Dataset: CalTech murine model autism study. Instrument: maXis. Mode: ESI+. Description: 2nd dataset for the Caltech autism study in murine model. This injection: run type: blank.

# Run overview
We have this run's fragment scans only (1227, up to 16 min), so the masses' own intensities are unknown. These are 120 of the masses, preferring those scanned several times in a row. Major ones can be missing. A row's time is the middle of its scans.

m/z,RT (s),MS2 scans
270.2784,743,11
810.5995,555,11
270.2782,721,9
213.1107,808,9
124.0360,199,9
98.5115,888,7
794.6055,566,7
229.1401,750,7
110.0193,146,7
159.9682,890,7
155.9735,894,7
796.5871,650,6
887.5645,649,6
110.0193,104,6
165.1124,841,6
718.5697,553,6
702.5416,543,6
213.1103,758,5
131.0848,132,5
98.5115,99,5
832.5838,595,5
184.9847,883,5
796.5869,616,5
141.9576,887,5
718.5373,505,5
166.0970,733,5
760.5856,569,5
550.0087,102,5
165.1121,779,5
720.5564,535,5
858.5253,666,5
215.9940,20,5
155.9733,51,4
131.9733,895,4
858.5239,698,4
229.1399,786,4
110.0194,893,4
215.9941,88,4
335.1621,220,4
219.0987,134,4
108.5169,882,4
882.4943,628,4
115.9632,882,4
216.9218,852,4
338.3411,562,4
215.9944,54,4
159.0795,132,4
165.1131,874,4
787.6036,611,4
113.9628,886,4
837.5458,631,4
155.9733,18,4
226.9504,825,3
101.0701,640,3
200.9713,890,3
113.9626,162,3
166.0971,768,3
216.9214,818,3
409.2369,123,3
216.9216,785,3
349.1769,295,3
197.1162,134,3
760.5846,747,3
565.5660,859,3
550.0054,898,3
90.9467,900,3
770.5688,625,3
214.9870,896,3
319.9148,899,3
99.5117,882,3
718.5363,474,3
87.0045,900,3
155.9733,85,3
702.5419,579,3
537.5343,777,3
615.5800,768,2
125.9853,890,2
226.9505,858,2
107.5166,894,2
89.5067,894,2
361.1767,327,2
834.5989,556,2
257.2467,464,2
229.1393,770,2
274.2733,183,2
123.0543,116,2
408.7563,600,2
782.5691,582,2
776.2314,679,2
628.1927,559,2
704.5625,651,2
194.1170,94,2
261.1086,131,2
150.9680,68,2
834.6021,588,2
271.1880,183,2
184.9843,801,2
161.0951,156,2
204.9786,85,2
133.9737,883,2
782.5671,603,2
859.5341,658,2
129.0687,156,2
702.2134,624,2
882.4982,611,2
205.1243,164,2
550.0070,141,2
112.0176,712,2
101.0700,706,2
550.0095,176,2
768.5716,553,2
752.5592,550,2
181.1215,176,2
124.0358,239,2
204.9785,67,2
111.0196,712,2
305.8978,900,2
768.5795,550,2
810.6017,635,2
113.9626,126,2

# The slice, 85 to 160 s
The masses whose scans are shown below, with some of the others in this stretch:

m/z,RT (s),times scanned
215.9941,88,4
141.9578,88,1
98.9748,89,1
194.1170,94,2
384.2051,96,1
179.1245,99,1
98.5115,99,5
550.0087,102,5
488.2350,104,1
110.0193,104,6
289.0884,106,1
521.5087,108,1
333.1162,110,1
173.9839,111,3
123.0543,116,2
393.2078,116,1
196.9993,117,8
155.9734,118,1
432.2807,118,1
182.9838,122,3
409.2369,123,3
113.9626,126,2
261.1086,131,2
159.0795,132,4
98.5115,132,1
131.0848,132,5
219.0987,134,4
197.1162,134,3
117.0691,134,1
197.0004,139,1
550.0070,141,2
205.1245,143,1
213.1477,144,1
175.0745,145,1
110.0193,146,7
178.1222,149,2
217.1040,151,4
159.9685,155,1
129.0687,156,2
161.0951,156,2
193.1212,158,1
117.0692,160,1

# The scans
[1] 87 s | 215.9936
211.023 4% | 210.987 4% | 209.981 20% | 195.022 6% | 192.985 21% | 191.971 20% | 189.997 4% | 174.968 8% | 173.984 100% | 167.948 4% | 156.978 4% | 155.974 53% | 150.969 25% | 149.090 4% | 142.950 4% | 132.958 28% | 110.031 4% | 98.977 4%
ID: Likely inorganic or metal-containing ion.

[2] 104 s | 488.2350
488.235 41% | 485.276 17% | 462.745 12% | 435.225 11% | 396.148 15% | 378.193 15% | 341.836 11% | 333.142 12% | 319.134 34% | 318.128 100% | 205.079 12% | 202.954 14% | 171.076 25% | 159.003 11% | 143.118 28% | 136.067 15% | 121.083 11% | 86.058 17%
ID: Tentatively Cc1ncsc1-c1ccc(CNC(=O)C2CC(O)CN2C(=O)C(NC(=O)CN)C(C)(C)C)cc1 or a related isomer (C24H33N5O4S, [M+H]+). This scan alone may not settle the call.
Fragment ions:
  143.118 C7H15N2O+
  171.076 C7H11N2O3+
  205.079 C11H13N2S+
  333.142 C21H21N2S+
  488.235 precursor

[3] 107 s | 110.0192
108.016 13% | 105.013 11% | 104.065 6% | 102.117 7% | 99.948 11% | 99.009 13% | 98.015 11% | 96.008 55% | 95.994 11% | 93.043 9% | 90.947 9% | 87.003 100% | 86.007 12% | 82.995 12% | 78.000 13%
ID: Likely inorganic or metal-containing ion.

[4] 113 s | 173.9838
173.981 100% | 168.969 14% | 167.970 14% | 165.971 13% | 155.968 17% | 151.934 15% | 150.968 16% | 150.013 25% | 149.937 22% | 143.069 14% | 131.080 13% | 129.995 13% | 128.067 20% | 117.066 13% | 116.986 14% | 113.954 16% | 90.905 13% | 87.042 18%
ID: Neutral losses: CO2 to 129.995.

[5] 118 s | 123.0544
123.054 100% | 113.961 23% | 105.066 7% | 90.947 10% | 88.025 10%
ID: Ion C6H7N2O+, likely [M+H]+ of C6H6N2O; structure open.

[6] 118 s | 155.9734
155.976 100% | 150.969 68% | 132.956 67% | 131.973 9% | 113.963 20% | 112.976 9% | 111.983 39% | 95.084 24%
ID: Likely inorganic or metal-containing ion.

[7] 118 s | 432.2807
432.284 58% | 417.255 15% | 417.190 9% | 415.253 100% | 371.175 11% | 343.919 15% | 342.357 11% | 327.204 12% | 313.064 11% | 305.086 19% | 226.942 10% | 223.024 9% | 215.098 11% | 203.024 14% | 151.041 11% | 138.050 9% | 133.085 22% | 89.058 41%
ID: Neutral losses: NH3 to 415.253.

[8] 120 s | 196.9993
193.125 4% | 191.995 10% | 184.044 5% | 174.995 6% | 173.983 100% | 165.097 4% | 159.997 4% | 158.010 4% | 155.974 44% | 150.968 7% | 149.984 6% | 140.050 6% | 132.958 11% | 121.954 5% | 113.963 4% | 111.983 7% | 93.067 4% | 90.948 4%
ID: Likely inorganic or metal-containing ion.

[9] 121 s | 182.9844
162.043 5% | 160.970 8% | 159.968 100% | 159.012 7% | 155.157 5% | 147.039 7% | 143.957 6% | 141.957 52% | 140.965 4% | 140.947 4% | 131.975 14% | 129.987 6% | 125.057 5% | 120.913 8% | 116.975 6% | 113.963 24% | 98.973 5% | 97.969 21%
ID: Likely inorganic or metal-containing ion.

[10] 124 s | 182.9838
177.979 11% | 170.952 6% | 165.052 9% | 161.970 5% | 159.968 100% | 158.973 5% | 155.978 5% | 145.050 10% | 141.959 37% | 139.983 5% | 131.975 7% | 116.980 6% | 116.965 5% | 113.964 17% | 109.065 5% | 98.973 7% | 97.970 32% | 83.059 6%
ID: Likely inorganic or metal-containing ion.

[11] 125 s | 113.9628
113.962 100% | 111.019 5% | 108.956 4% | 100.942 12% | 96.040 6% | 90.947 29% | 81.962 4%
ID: Likely inorganic or metal-containing ion.

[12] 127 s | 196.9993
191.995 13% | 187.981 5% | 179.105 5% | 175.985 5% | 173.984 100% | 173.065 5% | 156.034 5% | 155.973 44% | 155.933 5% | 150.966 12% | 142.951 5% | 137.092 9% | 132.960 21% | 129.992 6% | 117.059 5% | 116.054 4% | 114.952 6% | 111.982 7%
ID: Likely inorganic or metal-containing ion. This scan alone may not settle the call.

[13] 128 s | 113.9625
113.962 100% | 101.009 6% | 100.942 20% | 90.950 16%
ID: Likely inorganic or metal-containing ion. This scan alone may not settle the call.

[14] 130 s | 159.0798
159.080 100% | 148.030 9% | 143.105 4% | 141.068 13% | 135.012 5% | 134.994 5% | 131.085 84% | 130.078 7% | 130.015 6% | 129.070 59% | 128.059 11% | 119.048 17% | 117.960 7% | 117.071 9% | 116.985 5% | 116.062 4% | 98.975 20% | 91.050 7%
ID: Ion formula C11H11O+; adduct and structure open. This scan alone may not settle the call.
Fragment ions:
  119.048 C8H7O+ (C3H4 lost)
  129.070 C10H9+ (CH2O lost)
  131.085 C10H11+ (CO lost)
  159.080 precursor

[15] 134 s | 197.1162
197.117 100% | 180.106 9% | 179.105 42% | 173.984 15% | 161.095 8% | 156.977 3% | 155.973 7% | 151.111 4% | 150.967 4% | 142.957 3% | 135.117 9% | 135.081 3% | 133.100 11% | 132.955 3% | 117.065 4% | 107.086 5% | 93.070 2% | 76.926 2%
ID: Ion C11H17O3+, likely [M+H]+ of C11H16O3; structure open.
Possible structures for C11H16O3 [M+H]+ (probability):
  CC1(C)CC(O)CC2(C)OC1=CC2=O: 29%
  Loliolide, CC1(C)CC(O)CC2(C)OC(=O)C=C12: 21%
  something else: 50%
Fragment ions:
  93.070 C7H9+
  107.086 C8H11+ (C3H6O3 lost)
  133.100 C10H13+ (CH2O2 + H2O lost)
  135.081 C9H11O+ (C2H6O2 lost)
  135.117 C10H15+ (CH2O3 lost)
  151.111 C10H15O+ (CH2O2 lost)
  161.095 C11H13O+ (2 H2O lost)
  179.105 C11H15O2+ (H2O lost)
  197.117 precursor

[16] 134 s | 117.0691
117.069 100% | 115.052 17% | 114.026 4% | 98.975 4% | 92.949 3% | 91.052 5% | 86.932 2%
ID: Ion formula C9H9+; adduct and structure open. This scan alone may not settle the call.

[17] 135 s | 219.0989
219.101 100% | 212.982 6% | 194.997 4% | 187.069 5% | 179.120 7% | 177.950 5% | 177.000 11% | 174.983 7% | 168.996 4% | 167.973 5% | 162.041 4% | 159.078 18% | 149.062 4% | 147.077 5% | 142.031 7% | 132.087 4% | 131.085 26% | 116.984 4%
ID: Elutes with scan 15, and together they fit one molecule, C11H16O3, as [M+H]+ there and [M+Na]+ here. So this ion is probably C11H16NaO3+.

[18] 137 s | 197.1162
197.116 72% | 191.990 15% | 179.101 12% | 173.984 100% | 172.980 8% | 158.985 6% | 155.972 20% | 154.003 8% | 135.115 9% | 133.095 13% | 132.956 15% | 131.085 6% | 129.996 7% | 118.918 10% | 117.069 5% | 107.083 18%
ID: Ion formula C11H17O3+; adduct and structure open. This scan alone may not settle the call. Some main peaks are unassigned, so the spectrum may be mixed.

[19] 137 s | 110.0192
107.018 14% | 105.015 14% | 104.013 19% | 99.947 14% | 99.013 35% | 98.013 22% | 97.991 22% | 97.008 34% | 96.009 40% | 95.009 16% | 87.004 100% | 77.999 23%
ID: Likely inorganic or metal-containing ion.

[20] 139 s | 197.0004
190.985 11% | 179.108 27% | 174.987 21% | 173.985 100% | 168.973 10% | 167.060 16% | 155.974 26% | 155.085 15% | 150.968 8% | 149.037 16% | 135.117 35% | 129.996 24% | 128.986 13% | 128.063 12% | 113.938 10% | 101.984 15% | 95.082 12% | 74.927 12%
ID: Likely inorganic or metal-containing ion. This scan alone may not settle the call.

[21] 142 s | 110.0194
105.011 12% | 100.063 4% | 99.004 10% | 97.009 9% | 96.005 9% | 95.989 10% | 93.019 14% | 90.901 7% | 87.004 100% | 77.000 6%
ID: Likely inorganic or metal-containing ion. This scan alone may not settle the call.

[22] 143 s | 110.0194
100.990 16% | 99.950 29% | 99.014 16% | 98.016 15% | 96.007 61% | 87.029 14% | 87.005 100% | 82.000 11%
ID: Likely inorganic or metal-containing ion. This scan alone may not settle the call.

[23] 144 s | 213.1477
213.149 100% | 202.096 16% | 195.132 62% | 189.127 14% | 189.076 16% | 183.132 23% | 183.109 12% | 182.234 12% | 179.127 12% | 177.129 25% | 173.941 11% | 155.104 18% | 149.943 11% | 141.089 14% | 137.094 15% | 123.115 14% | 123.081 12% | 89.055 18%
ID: Tentative composition C12H21O3+. Some main peaks are unassigned, so the spectrum may be mixed.

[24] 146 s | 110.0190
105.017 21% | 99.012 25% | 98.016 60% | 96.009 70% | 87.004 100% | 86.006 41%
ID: Likely inorganic or metal-containing ion.

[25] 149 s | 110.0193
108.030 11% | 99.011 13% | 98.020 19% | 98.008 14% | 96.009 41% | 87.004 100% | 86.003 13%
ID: Likely inorganic or metal-containing ion. This scan alone may not settle the call.

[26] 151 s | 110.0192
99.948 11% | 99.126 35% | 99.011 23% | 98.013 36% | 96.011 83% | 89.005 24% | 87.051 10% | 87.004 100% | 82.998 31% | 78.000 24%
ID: Likely inorganic or metal-containing ion.

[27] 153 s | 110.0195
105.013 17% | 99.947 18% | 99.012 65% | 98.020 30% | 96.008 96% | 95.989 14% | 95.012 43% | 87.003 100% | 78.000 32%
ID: Likely inorganic or metal-containing ion.

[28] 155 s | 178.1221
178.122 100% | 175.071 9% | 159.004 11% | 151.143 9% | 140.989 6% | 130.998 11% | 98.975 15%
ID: Tentative composition C11H16NO+.

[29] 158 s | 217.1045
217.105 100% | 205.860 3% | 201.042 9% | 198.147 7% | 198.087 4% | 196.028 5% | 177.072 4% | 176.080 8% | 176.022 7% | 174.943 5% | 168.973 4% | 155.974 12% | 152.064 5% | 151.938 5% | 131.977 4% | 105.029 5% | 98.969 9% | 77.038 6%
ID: Tentative composition C9H14N4NaO+. This scan alone may not settle the call.

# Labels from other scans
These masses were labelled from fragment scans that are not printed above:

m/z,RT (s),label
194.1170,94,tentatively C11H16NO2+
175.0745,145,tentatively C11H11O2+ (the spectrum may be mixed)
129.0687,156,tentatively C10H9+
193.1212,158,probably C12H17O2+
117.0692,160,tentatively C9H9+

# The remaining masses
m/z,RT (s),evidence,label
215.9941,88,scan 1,probably an inorganic or metal-containing ion
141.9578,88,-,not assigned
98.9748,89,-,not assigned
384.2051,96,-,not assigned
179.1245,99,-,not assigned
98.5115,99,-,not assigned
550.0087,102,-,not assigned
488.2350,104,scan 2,"tentatively Cc1ncsc1-c1ccc(CNC(=O)C2CC(O)CN2C(=O)C(NC(=O)CN)C(C)(C)C)cc1 or an isomer, C24H33N5O4S [M+H]+"
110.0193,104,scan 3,probably an inorganic or metal-containing ion
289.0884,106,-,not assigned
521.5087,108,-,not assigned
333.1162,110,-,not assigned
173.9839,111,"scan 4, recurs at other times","not assigned (perhaps background, or a peak's tail)"
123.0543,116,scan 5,probably C6H6N2O [M+H]+
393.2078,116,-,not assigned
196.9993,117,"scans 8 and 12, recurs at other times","probably an inorganic or metal-containing ion (perhaps background, or a peak's tail)"
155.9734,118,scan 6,probably an inorganic or metal-containing ion
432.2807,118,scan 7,not assigned
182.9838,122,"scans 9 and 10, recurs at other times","probably an inorganic or metal-containing ion (perhaps background, or a peak's tail)"
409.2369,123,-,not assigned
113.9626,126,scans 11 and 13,probably an inorganic or metal-containing ion
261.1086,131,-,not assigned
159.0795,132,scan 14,probably C11H11O+
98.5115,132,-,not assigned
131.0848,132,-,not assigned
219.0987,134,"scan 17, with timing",probably [M+Na]+ of the molecule that gives 197.1162 (C11H16O3)
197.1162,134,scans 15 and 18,probably C11H16O3 [M+H]+
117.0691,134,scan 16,probably C9H9+
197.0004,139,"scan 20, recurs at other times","probably an inorganic or metal-containing ion (perhaps background, or a peak's tail)"
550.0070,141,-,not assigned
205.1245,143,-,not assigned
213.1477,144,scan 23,tentatively C12H21O3+ (the spectrum may be mixed)
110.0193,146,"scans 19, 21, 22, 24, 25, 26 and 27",probably an inorganic or metal-containing ion
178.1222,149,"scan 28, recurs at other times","tentatively C11H16NO+ (perhaps background, or a peak's tail)"
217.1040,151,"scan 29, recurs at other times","tentatively C9H14N4NaO+ (perhaps background, or a peak's tail)"
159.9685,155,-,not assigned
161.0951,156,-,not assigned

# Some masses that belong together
- At 134 s, 2 masses probably come from one molecule, C11H16O3: 197.1162 [M+H]+ and 219.0987 [M+Na]+.